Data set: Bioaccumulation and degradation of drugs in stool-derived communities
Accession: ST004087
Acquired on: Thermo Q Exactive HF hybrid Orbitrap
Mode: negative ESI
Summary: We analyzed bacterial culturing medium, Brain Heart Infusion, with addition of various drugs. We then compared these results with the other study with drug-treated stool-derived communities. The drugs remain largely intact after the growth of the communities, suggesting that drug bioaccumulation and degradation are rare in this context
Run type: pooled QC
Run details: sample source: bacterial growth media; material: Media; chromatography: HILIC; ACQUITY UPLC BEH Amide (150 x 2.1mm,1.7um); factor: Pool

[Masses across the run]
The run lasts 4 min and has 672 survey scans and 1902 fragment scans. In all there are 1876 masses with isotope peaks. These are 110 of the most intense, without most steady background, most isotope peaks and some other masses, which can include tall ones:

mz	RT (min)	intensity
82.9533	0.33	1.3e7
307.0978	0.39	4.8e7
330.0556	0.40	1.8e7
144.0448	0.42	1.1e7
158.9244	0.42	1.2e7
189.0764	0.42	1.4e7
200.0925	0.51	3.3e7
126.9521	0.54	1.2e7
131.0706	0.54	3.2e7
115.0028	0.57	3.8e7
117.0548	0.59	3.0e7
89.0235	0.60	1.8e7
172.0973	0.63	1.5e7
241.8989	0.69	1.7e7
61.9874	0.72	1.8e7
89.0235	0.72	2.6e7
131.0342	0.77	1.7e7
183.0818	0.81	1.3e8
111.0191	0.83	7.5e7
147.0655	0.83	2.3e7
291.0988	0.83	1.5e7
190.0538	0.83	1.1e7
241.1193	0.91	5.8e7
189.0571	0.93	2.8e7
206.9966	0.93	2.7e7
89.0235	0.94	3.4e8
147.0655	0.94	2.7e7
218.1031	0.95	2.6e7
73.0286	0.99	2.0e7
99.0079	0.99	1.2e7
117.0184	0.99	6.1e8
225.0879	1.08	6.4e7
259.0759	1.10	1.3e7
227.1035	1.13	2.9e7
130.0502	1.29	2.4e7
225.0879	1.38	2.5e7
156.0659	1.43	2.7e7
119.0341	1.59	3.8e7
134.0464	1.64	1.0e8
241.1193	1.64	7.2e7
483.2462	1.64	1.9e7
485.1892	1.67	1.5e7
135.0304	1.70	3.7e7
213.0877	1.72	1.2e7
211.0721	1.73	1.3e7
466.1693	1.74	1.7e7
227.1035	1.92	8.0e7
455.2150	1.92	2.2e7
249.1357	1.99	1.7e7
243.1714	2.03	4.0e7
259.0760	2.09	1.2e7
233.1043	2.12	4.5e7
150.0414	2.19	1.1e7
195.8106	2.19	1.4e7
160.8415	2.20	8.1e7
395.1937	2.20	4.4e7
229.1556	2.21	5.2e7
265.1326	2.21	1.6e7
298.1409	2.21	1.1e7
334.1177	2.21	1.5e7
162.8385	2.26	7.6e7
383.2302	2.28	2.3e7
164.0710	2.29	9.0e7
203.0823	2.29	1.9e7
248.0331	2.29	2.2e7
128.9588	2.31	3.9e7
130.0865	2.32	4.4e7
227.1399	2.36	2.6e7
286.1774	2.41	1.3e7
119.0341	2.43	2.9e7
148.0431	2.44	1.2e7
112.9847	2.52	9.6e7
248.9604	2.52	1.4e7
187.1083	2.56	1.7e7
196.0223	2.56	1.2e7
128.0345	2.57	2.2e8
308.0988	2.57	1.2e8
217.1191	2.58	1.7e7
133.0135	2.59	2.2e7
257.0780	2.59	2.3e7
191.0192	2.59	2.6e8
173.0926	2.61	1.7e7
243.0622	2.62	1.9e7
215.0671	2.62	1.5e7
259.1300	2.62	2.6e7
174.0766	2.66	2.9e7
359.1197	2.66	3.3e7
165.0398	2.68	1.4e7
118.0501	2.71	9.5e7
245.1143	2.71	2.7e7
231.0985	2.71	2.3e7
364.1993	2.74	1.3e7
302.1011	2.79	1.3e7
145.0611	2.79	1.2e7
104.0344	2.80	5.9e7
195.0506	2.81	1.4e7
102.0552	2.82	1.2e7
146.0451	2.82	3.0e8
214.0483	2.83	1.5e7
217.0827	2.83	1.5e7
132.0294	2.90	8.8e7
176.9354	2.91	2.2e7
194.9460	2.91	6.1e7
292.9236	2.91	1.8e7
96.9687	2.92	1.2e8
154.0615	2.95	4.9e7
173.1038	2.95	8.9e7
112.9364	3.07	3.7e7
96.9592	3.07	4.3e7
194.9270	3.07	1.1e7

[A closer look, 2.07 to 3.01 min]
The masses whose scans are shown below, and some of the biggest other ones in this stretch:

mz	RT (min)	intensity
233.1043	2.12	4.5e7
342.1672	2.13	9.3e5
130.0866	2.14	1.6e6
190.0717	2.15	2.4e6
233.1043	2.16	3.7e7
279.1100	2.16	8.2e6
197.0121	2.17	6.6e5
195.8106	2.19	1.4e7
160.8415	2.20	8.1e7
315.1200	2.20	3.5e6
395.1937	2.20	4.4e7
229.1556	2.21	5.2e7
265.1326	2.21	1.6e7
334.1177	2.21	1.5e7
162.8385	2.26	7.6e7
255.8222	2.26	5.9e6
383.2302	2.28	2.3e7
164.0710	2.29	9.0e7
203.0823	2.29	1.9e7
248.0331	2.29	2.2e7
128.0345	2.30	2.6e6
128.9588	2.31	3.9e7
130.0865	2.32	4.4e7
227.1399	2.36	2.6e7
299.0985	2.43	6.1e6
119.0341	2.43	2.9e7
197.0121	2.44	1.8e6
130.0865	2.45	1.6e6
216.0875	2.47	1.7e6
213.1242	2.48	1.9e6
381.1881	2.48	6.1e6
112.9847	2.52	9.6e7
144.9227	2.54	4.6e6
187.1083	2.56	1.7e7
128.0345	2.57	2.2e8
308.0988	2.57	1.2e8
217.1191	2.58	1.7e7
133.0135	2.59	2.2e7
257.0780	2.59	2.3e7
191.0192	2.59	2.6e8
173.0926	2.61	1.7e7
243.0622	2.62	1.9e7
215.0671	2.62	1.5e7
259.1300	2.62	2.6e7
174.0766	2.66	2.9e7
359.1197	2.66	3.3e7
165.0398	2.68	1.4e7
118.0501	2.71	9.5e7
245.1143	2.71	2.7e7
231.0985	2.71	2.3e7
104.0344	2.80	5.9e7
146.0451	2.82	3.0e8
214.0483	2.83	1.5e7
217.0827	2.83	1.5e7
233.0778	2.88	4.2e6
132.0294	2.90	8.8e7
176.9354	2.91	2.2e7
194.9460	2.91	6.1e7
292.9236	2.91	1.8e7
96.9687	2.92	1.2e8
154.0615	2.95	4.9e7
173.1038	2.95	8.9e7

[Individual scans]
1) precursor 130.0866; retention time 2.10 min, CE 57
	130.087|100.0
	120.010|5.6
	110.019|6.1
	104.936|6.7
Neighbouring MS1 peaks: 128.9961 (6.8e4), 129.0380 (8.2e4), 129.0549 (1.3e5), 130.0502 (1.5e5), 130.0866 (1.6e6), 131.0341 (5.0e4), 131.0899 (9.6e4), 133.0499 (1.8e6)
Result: Ion formula probably C6H12NO2-.

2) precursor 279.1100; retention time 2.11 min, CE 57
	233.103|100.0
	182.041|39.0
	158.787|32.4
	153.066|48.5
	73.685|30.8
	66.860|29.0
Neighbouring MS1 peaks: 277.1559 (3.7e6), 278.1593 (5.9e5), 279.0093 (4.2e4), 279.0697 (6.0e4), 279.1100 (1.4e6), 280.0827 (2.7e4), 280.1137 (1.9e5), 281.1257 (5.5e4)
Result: Ion formula probably C12H15N4O4-. (p = 0.76).
Peak assignments:
  153.066 C7H9N2O2-
  233.103 C11H13N4O2-

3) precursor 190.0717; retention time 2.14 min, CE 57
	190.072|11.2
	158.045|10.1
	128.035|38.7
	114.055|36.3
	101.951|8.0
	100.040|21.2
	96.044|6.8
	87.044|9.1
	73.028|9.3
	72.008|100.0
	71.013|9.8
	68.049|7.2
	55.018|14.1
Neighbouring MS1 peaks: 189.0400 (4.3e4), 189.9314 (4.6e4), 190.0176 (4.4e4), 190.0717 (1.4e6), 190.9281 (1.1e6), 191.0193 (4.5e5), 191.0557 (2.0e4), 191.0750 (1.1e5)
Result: Ion C7H12NO5-, likely [M-H]- of C7H13NO5; structure open. (p = 0.99).
Peak assignments:
  55.018 C3H3O-
  68.049 C4H6N-
  71.013 C3H3O2-
  72.008 C2H2NO2-
  73.028 C3H5O2-
  87.044 C4H7O2-
  96.044 C5H6NO-
  100.040 C4H6NO2-
  114.055 C5H8NO2-
  128.035 C5H6NO3-
  158.045 C6H8NO4-
  190.072 C7H12NO5- (precursor)
Candidates for C7H13NO5 [M-H]-, with the chance of each:
  COC(=O)C(C)NC(CO)C(=O)O (in silico): 0.07
  COC(=O)C(CO)NC(C)C(=O)O (in silico): 0.03
  other: 0.90

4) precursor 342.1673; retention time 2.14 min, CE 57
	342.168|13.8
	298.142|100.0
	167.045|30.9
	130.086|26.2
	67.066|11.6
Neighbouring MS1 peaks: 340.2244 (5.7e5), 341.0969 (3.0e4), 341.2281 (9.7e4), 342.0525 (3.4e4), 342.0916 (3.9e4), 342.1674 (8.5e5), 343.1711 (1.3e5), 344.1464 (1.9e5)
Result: Ion C15H24N3O6-, likely [M-H]- of C15H25N3O6; structure open.

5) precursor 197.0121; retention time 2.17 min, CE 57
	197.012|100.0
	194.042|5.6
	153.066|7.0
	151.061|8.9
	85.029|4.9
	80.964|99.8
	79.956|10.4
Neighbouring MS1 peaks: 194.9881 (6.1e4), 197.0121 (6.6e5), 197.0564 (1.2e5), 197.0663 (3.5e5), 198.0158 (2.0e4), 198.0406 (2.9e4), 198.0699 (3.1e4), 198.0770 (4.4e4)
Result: Ion C5H9O6S-, likely [M-H]- of C5H10O6S; structure open. (p = 0.90).
Peak assignments:
  80.964 HO3S-
  85.029 C4H5O2-
  197.012 C5H9O6S- (precursor)

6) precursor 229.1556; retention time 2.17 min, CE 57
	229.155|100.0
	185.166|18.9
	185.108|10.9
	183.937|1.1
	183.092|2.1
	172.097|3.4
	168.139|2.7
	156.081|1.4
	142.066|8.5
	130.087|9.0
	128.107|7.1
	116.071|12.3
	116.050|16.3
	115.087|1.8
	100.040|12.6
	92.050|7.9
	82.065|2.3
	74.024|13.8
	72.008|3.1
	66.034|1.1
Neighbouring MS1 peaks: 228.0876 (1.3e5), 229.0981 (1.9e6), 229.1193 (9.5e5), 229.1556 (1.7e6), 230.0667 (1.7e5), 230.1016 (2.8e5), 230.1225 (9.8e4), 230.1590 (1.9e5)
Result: Ion C11H21N2O3-, likely [M-H]- of C11H22N2O3; structure open. (p = 0.98).
Peak assignments:
  66.034 C4H4N-
  72.008 C2H2NO2-
  74.024 C2H4NO2-
  82.065 C5H8N-
  92.050 C6H6N-
  100.040 C4H6NO2-
  115.087 C5H11N2O-
  116.050 C8H6N-
  116.071 C5H10NO2-
  128.107 C7H14NO-
  130.087 C6H12NO2-
  168.139 C10H18NO-
  172.097 C8H14NO3-
  185.166 C10H21N2O-
  229.155 C11H21N2O3- (precursor)
Candidates for C11H22N2O3 [M-H]-, with the chance of each:
  Valylleucine, CC(C)CC(NC(=O)C(N)C(C)C)C(=O)O: 0.10
  ValylIsoleucine, CCC(C)C(NC(=O)C(N)C(C)C)C(=O)O: 0.06
  2-(3-aminopentanoylamino)-4-methylpentanoic acid, CCC(N)CC(=O)NC(CC(C)C)C(=O)O: 0.03
  other: 0.81

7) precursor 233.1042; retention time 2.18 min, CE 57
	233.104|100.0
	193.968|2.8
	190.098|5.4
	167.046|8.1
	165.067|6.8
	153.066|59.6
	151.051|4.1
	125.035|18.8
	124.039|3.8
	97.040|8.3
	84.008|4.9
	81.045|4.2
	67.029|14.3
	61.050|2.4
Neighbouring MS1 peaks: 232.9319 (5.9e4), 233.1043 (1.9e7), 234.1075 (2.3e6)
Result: [M-H]- of C11H14N4O2. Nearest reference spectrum Cyclo(his-pro), O=C1NC(Cc2cnc[nH]2)C(=O)N2CCCC12; the fit is partial, so an isomer is as likely. (Organic acids and derivatives > Carboxylic acids and derivatives).
Peak assignments:
  67.029 C3H3N2-
  81.045 C4H5N2-
  84.008 C3H2NO2-
  97.040 C4H5N2O-
  125.035 C5H5N2O2-
  151.051 C7H7N2O2-
  153.066 C7H9N2O2-
  165.067 C8H9N2O2-
  190.098 C10H12N3O-
  233.104 C11H13N4O2- (precursor)

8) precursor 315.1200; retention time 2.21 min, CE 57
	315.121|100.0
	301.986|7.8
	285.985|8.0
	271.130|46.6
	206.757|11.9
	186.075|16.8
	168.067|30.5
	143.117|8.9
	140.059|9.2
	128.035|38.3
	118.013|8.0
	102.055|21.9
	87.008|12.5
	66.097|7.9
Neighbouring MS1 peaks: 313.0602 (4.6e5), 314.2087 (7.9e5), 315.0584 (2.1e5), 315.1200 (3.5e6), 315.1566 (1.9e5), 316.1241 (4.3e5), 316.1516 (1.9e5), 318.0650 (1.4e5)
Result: Ion C13H19N2O7-, likely [M-H]- of C13H20N2O7; structure open. (p = 0.94). Class: Carboxylic acids and derivatives.
Peak assignments:
  87.008 C3H3O3-
  102.055 C4H8NO2-
  118.013 C3H4NO4-
  128.035 C5H6NO3-
  143.117 C7H15N2O-
  168.067 C8H10NO3-
  186.075 C8H12NO4-
  271.130 C12H19N2O5-
  315.121 C13H19N2O7- (precursor)
Candidates for C13H20N2O7 [M-H]-, with the chance of each:
  CC(=O)C(=O)NC(C(=O)NC(CCC(=O)O)C(=O)O)C(C)C (in silico): 0.11
  other: 0.89

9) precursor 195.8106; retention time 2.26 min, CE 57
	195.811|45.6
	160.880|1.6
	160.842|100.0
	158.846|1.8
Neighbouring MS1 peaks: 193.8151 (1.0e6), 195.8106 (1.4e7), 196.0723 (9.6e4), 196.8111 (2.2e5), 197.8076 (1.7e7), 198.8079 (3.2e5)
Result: Reads as inorganic or metal-containing ion. A better scan would help confirm this. (p = 0.78)

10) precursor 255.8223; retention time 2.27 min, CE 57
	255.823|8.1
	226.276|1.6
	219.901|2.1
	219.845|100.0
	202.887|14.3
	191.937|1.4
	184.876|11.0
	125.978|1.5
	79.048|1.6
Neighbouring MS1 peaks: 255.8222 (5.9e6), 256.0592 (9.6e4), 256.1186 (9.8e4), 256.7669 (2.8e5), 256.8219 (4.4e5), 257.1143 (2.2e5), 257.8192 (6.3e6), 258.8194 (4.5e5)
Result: Reads as inorganic or metal-containing ion. (p = 0.80)

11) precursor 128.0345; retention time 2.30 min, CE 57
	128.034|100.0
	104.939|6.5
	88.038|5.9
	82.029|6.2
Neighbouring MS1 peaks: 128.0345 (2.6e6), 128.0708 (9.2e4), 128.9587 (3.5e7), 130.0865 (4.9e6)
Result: Ion formula probably C5H6NO3-.

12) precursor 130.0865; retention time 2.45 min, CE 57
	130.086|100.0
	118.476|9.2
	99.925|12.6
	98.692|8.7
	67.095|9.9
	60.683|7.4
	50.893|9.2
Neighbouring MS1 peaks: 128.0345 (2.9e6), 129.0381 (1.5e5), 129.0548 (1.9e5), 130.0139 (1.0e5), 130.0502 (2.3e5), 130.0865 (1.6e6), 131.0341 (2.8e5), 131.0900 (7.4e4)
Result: Ion formula probably C6H12NO2-. A better scan would help confirm this.

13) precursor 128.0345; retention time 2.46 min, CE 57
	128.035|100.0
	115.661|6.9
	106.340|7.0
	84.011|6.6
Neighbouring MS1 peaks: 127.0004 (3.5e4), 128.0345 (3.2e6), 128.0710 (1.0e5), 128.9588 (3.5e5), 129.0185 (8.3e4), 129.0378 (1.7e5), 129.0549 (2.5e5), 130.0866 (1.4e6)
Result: Composition C5H6NO3-; not identified further. A better scan would help confirm this.

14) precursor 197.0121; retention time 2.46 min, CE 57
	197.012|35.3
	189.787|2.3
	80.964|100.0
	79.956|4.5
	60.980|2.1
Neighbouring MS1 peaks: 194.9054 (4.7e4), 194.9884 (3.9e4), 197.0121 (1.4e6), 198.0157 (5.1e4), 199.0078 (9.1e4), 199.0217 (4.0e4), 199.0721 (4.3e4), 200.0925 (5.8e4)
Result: Ion C5H9O6S-, likely [M-H]- of C5H10O6S; structure open. (p = 0.89).
Peak assignments:
  80.964 HO3S-
  197.012 C5H9O6S- (precursor)

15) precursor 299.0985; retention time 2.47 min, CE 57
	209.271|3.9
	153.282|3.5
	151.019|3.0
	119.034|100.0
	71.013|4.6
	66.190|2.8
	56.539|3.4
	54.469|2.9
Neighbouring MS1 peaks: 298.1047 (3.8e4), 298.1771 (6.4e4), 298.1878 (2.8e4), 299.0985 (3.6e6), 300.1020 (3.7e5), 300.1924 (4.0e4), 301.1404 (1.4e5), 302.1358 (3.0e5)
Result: Ion formula probably C10H19O10-. (p = 0.54).
Peak assignments:
  71.013 C3H3O2-
  119.034 C4H7O4-

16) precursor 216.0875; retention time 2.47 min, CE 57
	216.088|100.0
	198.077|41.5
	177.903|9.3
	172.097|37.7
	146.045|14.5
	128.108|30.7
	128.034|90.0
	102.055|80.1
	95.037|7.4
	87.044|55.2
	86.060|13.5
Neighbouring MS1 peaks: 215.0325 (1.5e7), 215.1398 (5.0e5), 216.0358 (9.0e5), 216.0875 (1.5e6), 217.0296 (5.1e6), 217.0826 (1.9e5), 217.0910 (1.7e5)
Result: Likely 2-(butanoylamino)pentanedioic acid, CCCC(=O)NC(CCC(=O)O)C(=O)O (C9H15NO5, [M-H]-). (p = 0.72). Class: Carboxylic acids and derivatives.
Peak assignments:
  86.060 C4H8NO- (*NC(=O)CCC)
  87.044 C4H7O2-
  102.055 C4H8NO2-
  128.034 C5H6NO3-
  128.108 C7H14NO-
  146.045 C5H8NO4- (*NC(CCC(=O)O)C(=O)O)
  172.097 C8H14NO3-
  198.077 C9H12NO4-
  216.088 C9H14NO5- (precursor)
Candidates for C9H15NO5 [M-H]-, with the chance of each:
  2-(butanoylamino)pentanedioic acid, CCCC(=O)NC(CCC(=O)O)C(=O)O: 0.72
  2-(2-methylpropanoylamino)pentanedioic acid, CC(C)C(=O)NC(CCC(=O)O)C(=O)O (in silico): 0.05
  other: 0.23

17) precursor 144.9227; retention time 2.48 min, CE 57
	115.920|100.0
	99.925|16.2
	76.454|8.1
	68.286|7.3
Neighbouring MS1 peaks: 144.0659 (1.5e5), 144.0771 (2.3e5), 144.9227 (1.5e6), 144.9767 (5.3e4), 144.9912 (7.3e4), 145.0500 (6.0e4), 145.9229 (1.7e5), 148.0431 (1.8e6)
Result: Reads as inorganic or metal-containing ion. (p = 0.80)

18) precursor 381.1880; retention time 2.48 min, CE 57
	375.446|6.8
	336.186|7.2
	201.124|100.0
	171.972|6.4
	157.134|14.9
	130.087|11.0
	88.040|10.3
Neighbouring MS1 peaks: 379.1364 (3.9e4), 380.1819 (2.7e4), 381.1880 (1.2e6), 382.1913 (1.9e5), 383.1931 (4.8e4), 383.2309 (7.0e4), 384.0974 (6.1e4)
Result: Losses from the precursor: C6H12O6 to 201.124. Tentative formulas, best first: C15H29N2O9- 0.33.

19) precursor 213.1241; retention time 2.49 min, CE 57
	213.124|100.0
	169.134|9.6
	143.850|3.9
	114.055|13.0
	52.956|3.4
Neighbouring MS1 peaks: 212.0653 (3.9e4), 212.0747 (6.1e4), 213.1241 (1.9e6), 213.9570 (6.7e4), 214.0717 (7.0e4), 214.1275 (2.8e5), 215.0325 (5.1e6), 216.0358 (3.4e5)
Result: Ion C10H17N2O3-, likely [M-H]- of C10H18N2O3; structure open. (p = 0.89).
Peak assignments:
  114.055 C5H8NO2-
  169.134 C9H17N2O-
  213.124 C10H17N2O3- (precursor)

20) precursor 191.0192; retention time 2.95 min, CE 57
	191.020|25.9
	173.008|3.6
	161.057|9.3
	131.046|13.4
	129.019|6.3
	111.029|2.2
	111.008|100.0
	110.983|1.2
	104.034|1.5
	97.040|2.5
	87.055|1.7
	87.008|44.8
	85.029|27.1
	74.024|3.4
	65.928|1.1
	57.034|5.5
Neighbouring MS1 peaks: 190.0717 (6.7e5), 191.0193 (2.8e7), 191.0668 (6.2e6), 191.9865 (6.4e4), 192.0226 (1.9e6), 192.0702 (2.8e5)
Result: C6H8O7, seen as [M-H]-. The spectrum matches Citric acid, O=C(O)CC(O)(CC(=O)O)C(=O)O (MSI level 2).
Peak assignments:
  57.034 C3H5O-
  85.029 C4H5O2-
  87.008 C3H3O3-
  111.008 C5H3O3-
  129.019 C5H5O4-
  173.008 C6H5O6-
  191.020 C6H7O7- (precursor)

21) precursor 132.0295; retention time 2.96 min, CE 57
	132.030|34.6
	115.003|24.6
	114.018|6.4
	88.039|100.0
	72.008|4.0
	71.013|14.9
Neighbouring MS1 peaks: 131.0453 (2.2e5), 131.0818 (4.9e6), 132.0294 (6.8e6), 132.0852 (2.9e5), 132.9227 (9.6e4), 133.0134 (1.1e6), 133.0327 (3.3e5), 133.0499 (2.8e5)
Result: Composition C4H6NO4-; not identified further. (p = 0.92). Class: Carboxylic acids and derivatives.
Peak assignments:
  71.013 C3H3O2-
  88.039 C3H6NO2-
  114.018 C4H4NO3-
  115.003 C4H3O4-
  132.030 C4H6NO4- (precursor)

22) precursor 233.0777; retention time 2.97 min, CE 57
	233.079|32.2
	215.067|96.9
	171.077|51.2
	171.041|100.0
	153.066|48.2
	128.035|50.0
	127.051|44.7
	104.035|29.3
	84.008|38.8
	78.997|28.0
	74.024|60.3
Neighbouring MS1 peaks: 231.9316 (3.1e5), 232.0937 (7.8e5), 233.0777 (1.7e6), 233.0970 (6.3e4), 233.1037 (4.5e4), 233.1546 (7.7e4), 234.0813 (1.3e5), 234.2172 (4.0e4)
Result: Ion C8H13N2O6-, likely [M-H]- of C8H14N2O6; structure open. (p = 0.97).
Peak assignments:
  74.024 C2H4NO2-
  84.008 C3H2NO2-
  104.035 C3H6NO3-
  127.051 C5H7N2O2-
  128.035 C5H6NO3-
  153.066 C7H9N2O2-
  171.041 C6H7N2O4-
  171.077 C7H11N2O3-
  215.067 C8H11N2O5-
  233.079 C8H13N2O6- (precursor)
Candidates for C8H14N2O6 [M-H]-, with the chance of each:
  aspartylthreonine, CC(O)C(NC(=O)C(N)CC(=O)O)C(=O)O: 0.35
  H-glu-ser-oh, NC(CCC(=O)O)C(=O)NC(CO)C(=O)O: 0.04
  beta-aspartyl-threonine, CC(O)C(NC(=O)CC(N)C(=O)O)C(=O)O: 0.03
  other: 0.58

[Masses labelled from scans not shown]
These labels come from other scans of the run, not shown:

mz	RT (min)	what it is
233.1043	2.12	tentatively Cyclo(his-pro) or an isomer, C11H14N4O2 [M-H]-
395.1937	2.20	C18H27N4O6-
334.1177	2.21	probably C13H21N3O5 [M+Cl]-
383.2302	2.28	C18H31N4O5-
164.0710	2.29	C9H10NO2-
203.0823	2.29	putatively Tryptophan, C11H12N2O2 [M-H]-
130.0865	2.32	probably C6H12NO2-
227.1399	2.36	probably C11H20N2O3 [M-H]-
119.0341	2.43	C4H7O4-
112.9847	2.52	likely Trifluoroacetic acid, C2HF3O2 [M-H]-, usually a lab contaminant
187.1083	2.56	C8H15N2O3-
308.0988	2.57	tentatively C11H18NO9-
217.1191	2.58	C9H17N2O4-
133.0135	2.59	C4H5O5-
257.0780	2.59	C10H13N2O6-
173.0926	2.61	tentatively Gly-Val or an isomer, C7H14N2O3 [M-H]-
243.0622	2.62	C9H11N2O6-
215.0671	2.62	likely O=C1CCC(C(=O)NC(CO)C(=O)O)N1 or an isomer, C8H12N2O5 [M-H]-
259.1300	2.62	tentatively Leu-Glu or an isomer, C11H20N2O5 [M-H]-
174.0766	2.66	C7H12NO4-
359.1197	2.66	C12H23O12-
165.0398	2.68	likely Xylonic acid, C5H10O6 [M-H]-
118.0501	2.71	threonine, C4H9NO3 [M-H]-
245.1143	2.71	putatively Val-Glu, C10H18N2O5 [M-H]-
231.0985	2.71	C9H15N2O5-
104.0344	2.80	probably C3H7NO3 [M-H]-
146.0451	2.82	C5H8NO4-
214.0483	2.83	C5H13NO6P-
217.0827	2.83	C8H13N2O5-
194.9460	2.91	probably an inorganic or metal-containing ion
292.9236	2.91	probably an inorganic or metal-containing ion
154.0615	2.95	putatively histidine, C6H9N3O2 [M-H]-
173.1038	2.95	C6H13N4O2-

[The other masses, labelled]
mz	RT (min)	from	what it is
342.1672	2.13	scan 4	probably C15H25N3O6 [M-H]-
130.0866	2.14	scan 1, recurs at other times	tentatively C6H12NO2- (perhaps background, or a peak's tail)
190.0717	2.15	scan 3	probably C7H13NO5 [M-H]-
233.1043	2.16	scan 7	tentatively Cyclo(his-pro) or an isomer, C11H14N4O2 [M-H]-
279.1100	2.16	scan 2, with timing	probably [M+HCOO]- of the molecule that gives 233.1043 (tentatively Cyclo(his-pro) or an isomer)
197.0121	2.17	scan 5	probably C5H10O6S [M-H]-
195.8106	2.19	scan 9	probably an inorganic or metal-containing ion
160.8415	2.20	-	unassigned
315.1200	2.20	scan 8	probably C13H20N2O7 [M-H]-
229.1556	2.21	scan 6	probably C11H22N2O3 [M-H]-
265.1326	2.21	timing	probably [M+Cl]- of the molecule that gives 229.1556 (C11H22N2O3)
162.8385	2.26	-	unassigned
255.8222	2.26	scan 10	probably an inorganic or metal-containing ion
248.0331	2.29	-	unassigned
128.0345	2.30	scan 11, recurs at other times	tentatively C5H6NO3- (perhaps background, or a peak's tail)
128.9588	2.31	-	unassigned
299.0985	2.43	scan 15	tentatively C10H19O10-
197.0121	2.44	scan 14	probably C5H10O6S [M-H]-
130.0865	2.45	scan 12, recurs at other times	tentatively C6H12NO2- (perhaps background, or a peak's tail)
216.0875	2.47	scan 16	likely 2-(butanoylamino)pentanedioic acid, C9H15NO5 [M-H]-
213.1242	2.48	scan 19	probably C10H18N2O3 [M-H]-
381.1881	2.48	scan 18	unassigned
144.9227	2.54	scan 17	probably an inorganic or metal-containing ion
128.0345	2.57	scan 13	probably C5H6NO3-
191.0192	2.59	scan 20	putatively Citric acid, C6H8O7 [M-H]-
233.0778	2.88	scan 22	probably C8H14N2O6 [M-H]-
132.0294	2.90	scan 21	C4H6NO4-
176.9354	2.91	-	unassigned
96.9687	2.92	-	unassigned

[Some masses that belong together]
- At 2.16 min, 2 masses probably come from one molecule, tentatively Cyclo(his-pro) or an isomer (C11H14N4O2): 233.1043 [M-H]- and 279.1100 [M+HCOO]-.
- At 2.21 min, 2 masses probably come from one molecule, C11H22N2O3: 229.1556 [M-H]- and 265.1326 [M+Cl]-.